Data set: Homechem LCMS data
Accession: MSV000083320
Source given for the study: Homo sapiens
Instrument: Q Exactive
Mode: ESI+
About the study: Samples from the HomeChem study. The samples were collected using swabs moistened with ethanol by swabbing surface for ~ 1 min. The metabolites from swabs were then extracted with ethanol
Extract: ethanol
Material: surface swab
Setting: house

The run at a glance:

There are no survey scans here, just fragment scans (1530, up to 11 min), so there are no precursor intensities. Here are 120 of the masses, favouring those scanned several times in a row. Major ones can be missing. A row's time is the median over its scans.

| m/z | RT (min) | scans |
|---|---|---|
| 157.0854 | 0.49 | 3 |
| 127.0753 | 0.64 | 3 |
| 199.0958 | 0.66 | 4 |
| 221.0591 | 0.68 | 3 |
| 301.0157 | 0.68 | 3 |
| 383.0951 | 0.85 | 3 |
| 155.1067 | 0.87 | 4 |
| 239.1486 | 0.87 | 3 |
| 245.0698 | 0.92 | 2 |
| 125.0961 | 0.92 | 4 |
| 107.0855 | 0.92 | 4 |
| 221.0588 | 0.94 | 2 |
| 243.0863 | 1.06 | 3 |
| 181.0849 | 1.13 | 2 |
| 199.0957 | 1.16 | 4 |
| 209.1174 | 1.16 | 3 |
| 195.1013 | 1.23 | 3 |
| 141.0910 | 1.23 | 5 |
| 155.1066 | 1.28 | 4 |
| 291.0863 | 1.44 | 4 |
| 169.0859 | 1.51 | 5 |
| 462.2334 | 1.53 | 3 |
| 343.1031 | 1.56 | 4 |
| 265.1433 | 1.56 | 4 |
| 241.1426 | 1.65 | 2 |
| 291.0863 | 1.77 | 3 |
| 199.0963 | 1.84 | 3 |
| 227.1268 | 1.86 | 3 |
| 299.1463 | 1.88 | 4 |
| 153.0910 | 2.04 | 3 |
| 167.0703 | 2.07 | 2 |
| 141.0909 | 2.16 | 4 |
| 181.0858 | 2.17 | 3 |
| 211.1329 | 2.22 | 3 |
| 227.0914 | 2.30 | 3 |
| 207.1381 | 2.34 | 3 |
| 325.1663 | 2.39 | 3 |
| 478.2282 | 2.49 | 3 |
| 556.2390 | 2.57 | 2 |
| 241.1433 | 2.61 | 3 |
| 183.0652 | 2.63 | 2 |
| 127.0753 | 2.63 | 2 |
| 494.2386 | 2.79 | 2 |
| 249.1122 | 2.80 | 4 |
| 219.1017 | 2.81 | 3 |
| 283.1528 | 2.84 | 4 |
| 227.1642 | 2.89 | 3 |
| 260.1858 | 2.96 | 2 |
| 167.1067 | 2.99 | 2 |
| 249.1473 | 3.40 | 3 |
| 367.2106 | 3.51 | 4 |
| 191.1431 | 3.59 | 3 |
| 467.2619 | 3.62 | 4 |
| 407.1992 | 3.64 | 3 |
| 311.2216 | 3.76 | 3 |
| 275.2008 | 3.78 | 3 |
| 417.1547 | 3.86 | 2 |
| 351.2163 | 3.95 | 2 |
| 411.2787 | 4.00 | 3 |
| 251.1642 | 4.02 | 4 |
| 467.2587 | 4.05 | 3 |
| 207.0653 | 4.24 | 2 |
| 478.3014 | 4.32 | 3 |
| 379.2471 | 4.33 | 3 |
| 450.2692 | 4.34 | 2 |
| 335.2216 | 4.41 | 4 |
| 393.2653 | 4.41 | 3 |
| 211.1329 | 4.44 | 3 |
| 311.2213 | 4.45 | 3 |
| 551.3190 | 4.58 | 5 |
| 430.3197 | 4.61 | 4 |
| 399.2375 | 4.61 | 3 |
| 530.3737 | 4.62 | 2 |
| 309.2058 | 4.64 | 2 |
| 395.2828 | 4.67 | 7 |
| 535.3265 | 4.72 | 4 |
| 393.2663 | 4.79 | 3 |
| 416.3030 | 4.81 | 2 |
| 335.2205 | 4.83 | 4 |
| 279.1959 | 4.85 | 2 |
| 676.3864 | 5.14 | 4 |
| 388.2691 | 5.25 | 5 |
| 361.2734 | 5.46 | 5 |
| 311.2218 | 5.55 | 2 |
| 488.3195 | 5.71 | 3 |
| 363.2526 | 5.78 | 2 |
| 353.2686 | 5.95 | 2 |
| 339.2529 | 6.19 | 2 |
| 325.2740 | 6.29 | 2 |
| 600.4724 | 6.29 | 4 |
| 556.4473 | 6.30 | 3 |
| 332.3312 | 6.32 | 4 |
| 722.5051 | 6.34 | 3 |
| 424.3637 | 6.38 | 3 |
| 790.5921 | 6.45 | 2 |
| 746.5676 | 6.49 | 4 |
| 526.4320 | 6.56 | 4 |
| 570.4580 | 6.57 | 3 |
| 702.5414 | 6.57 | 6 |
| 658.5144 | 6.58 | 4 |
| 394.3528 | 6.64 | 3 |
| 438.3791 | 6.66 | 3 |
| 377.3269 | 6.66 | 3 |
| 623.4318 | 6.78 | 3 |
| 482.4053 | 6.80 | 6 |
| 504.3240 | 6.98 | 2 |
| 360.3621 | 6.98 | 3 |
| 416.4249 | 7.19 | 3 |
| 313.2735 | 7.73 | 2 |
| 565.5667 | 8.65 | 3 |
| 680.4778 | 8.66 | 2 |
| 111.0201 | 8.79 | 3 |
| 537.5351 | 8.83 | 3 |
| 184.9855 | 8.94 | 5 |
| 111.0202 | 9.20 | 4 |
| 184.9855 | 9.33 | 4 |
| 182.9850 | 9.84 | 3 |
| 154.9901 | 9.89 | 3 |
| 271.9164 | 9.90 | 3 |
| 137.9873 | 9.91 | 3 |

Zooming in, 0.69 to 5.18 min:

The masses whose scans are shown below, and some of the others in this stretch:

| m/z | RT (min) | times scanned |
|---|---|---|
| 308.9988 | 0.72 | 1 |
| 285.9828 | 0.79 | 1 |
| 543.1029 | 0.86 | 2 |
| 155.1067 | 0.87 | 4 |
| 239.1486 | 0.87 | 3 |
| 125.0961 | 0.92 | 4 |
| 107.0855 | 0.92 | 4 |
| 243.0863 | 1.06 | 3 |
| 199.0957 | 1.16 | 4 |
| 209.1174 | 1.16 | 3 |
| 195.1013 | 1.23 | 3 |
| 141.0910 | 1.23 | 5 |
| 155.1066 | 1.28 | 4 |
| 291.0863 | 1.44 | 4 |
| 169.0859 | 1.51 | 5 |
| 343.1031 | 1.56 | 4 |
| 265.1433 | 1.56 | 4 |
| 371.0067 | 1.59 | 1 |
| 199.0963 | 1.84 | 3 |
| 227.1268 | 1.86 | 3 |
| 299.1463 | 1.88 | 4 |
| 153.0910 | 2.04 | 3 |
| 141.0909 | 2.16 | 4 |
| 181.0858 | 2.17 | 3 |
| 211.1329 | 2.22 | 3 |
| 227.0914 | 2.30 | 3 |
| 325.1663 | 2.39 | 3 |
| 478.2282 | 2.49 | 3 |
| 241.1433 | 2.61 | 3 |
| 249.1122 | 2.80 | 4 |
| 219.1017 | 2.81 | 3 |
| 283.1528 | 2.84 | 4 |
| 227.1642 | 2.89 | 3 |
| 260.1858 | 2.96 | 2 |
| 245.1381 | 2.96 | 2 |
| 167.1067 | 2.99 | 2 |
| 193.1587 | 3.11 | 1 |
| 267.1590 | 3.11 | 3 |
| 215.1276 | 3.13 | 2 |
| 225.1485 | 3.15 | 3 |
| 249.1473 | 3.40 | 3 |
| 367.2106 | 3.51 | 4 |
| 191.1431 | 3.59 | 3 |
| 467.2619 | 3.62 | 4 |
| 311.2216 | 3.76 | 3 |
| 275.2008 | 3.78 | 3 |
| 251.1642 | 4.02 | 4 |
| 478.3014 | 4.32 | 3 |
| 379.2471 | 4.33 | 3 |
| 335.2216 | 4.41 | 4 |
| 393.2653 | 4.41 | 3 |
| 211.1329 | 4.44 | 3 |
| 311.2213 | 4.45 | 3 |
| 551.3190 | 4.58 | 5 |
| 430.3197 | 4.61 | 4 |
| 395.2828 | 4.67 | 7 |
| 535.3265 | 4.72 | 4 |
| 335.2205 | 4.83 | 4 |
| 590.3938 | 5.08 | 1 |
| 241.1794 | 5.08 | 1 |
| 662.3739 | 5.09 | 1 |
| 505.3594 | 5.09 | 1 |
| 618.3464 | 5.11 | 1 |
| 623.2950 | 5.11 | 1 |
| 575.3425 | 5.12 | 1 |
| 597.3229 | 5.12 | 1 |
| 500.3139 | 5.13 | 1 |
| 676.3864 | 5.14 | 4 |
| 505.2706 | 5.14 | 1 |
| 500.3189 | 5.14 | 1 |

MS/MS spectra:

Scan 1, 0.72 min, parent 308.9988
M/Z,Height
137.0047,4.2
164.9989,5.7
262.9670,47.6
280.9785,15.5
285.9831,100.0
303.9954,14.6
Likely inorganic or metal-containing ion. Confidence 0.80.

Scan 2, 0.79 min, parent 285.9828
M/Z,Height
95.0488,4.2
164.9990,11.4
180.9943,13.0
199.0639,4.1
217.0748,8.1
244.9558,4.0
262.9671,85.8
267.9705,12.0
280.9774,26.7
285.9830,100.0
Likely inorganic or metal-containing ion. Confidence 0.80.

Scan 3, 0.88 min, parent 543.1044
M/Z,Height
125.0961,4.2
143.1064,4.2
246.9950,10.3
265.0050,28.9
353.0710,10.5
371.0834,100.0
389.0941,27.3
Candidate ion formulas, none certain: C23H24N2NaO10S+, score 0.27; C17H27N4O12S2+, score 0.10.

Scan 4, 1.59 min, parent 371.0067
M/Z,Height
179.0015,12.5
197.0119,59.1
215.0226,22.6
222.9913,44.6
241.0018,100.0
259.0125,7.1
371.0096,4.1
Likely metal adduct ion. Confidence 0.71.

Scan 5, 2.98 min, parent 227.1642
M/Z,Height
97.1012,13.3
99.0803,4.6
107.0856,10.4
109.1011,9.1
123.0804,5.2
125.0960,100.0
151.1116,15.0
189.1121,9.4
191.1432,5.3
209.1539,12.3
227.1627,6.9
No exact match. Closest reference: 10-Hydroxydecanoic acid, O=C(O)CCCCCCCCCO ([M+H-H2O]+ 171.1380), shifted by +56.0262 (+C3H4O). That gives C13H23O3+. The formula is firmer than the structure.

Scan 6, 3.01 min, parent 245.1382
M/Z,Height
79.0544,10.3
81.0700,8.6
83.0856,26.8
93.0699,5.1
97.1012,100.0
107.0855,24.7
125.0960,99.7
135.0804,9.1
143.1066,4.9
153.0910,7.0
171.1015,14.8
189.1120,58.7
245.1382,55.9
The ion is C12H21O5+. Confidence 0.99.

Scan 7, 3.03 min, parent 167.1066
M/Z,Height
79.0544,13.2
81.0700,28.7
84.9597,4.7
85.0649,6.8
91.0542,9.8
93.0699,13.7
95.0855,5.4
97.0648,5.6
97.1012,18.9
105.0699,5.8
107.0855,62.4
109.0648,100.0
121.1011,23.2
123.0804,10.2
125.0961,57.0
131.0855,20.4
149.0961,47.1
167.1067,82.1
The ion is C10H15O2+. Confidence 1.00.

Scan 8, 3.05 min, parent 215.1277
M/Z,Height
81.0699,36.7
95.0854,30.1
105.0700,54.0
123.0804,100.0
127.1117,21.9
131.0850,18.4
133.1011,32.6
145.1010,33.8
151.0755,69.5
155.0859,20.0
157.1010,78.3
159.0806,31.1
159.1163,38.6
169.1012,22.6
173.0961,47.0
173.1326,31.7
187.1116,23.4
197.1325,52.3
Likely formula C11H18O4 ([M+H]+, ion C11H19O4+). Confidence 0.91.

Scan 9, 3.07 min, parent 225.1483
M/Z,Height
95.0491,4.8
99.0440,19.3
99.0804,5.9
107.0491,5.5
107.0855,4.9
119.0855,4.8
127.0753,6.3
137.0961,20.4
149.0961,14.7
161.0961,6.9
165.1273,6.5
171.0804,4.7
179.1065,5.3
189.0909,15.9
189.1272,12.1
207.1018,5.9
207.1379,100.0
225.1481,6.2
The ion is C13H21O3+. Confidence 1.00.

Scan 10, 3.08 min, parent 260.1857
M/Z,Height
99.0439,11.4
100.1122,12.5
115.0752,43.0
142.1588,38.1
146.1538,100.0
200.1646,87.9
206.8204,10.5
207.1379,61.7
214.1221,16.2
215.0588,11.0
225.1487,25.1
The ion is C13H26NO4+. Confidence 0.99.

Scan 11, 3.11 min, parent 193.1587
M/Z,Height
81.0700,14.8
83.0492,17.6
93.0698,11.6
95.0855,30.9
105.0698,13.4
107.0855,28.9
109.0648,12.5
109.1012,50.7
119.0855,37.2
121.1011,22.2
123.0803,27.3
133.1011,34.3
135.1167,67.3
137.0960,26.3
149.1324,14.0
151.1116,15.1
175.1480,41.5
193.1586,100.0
The ion is C13H21O+. Confidence 1.00.

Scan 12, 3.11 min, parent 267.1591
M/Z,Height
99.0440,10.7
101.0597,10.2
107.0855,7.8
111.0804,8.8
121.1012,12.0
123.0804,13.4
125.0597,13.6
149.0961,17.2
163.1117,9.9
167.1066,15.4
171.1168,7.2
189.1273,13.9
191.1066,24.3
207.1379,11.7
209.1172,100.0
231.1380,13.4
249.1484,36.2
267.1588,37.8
The ion is C15H23O4+. Confidence 1.00.

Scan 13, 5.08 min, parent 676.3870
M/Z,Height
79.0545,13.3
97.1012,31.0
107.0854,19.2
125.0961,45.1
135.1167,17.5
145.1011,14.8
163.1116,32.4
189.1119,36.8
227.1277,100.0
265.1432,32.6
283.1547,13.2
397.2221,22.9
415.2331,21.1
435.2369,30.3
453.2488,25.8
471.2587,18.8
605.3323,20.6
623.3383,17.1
Small ions: 163.1116 C11H15O+, 145.1011 C11H13+, 135.1167 C10H15+, 107.0854 C8H11+, 97.1012 C7H13+.

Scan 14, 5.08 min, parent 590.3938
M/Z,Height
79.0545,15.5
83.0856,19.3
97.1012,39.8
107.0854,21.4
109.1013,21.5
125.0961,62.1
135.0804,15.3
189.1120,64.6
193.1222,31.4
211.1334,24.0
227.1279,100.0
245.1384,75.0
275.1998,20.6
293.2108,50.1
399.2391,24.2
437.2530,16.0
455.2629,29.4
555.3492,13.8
Small ions: 109.1013 C8H13+, 107.0854 C8H11+, 97.1012 C7H13+, 83.0856 C6H11+, 79.0545 C6H7+.

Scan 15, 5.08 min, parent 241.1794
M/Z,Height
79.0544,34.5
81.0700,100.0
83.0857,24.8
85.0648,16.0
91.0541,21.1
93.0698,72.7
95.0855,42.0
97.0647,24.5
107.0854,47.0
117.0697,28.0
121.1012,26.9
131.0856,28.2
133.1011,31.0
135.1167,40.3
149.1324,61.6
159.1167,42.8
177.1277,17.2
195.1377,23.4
Mass differences fit C2H6O to 195.1377. Tentatively the lipid FA 12:2;O ethyl ester (C14H24O3, [M+H]+). Confidence 0.58.

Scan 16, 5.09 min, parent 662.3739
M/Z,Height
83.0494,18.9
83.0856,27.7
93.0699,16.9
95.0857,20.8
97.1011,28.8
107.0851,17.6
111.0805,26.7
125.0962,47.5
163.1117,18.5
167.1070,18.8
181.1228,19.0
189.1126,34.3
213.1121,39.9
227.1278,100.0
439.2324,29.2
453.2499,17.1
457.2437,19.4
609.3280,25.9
Ion formula probably C32H56NO13+. Confidence 0.78.

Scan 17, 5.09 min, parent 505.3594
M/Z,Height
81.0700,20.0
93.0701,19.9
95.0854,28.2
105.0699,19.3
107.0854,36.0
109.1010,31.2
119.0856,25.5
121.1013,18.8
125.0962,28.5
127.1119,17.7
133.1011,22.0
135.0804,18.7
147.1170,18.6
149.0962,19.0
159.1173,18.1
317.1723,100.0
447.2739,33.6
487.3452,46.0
Small ions: 119.0856 C9H11+, 109.1010 C8H13+, 107.0854 C8H11+, 95.0854 C7H11+, 81.0700 C6H9+.

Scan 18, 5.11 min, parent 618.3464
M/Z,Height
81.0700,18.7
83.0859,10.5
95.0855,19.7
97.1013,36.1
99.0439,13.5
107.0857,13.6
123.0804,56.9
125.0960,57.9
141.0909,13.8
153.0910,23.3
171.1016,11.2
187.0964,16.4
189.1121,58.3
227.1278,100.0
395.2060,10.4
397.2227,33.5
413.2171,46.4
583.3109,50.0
Mass differences fit H2O + NH3 to 583.3109. Small ions: 141.0909 C8H13O2+, 107.0857 C8H11+, 97.1013 C7H13+, 95.0855 C7H11+, 81.0700 C6H9+. Candidate ion formulas, none certain: C30H52NO12+, score 0.17.

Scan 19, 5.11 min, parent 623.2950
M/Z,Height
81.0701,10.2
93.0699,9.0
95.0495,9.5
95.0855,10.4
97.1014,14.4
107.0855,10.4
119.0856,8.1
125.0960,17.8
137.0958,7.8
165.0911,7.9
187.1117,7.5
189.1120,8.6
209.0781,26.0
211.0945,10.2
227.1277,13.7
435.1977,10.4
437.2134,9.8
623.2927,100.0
Small ions: 107.0855 C8H11+, 97.1014 C7H13+, 95.0855 C7H11+, 95.0495 C6H7O+, 81.0701 C6H9+. Candidate ion formulas, none certain: C30H49NaO10P+, score 0.08.

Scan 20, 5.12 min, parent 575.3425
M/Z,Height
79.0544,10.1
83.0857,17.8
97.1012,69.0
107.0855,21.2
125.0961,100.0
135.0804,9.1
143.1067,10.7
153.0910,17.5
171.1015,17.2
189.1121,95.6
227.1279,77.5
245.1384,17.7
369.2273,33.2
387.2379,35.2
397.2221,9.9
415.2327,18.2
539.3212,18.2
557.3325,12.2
Mass differences fit H2O to 557.3325, 2 H2O to 539.3212. Ion formula probably C29H51O11+.

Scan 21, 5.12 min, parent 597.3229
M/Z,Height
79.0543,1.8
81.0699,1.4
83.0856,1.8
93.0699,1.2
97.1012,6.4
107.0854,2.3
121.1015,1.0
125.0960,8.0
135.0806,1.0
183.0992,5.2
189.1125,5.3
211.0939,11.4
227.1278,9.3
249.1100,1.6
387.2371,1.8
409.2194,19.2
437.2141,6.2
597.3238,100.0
Ion formula probably C29H50NaO11+.

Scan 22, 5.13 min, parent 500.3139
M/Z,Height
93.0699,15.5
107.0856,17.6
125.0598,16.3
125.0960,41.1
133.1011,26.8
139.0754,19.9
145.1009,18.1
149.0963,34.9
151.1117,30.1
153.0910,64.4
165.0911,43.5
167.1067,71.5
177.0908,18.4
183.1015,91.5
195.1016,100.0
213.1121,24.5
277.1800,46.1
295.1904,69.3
Ion formula probably C26H47NO6P+. This ion alone may not settle the call. Confidence 0.81.

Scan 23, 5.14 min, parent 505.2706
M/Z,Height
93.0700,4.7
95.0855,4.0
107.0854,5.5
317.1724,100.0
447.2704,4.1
Small ions: 107.0854 C8H11+. Candidate ion formulas, none certain: C23H47KO7P+, score 0.14.

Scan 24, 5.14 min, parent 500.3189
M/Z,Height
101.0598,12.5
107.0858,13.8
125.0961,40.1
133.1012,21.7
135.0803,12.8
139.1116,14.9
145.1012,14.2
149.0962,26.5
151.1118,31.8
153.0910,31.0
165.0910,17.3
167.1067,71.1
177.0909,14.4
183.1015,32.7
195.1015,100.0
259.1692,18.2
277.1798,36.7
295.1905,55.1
Small ions: 151.1118 C10H15O+, 149.0962 C10H13O+, 145.1012 C11H13+, 139.1116 C9H15O+, 107.0858 C8H11+.

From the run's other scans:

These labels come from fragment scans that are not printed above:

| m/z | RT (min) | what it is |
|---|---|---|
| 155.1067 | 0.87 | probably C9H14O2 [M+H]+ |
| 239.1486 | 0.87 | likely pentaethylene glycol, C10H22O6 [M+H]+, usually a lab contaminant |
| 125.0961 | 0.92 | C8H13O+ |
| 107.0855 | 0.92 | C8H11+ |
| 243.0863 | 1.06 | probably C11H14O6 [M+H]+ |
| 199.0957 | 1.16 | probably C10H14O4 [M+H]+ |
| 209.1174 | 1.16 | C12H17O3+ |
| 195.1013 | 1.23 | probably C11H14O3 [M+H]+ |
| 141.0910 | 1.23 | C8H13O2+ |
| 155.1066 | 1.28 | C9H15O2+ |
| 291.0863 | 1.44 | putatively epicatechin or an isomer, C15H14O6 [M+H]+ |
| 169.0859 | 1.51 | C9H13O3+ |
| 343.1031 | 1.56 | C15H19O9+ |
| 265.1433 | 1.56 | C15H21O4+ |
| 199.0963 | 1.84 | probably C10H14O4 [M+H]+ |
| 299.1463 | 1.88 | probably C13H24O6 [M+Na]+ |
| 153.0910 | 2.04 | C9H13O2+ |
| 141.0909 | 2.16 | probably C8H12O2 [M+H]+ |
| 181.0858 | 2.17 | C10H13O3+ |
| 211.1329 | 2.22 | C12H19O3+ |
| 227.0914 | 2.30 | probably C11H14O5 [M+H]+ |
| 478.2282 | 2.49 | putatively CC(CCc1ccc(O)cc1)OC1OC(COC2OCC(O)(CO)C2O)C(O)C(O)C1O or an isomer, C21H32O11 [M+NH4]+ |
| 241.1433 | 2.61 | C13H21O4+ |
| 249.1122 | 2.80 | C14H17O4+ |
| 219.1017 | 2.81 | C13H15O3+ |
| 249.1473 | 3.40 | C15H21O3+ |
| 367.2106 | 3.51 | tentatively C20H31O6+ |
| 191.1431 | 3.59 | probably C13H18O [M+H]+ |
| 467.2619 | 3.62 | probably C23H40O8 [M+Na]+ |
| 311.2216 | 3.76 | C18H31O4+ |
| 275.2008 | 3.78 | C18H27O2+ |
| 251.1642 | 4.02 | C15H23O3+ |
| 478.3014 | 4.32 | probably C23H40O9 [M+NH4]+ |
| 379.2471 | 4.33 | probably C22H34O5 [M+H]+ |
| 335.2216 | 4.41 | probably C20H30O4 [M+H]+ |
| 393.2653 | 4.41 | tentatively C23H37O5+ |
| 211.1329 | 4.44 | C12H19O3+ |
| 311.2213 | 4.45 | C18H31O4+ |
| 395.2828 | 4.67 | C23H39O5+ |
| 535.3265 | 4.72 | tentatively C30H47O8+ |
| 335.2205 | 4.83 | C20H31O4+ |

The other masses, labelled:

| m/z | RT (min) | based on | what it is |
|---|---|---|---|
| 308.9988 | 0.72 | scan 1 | probably an inorganic or metal-containing ion |
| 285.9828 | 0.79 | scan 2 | probably an inorganic or metal-containing ion |
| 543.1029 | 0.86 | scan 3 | unassigned |
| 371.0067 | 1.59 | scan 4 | probably a metal adduct ion |
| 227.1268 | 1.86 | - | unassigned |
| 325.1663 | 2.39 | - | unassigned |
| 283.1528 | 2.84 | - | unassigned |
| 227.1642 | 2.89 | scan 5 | C13H23O3+ |
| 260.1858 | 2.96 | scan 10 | C13H26NO4+ |
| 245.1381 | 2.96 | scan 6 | C12H21O5+ |
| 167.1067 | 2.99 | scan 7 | C10H15O2+ |
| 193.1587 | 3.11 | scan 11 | C13H21O+ |
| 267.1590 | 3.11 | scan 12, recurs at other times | C15H23O4+ (perhaps background, or a peak's tail) |
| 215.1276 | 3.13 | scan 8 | probably C11H18O4 [M+H]+ |
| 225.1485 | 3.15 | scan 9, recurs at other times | C13H21O3+ (perhaps background, or a peak's tail) |
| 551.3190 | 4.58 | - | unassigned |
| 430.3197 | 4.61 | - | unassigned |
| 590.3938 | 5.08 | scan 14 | unassigned |
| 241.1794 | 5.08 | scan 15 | tentatively FA 12:2;O ethyl ester, C14H24O3 [M+H]+ |
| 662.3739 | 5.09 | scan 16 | tentatively C32H56NO13+ |
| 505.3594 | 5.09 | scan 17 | unassigned |
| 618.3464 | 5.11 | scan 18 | unassigned |
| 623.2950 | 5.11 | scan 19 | unassigned |
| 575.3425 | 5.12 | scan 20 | tentatively C29H51O11+ |
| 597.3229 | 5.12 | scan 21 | tentatively C29H50NaO11+ |
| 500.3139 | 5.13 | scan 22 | tentatively C26H47NO6P+ |
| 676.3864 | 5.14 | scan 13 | unassigned |
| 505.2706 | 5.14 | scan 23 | unassigned |
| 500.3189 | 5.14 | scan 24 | unassigned |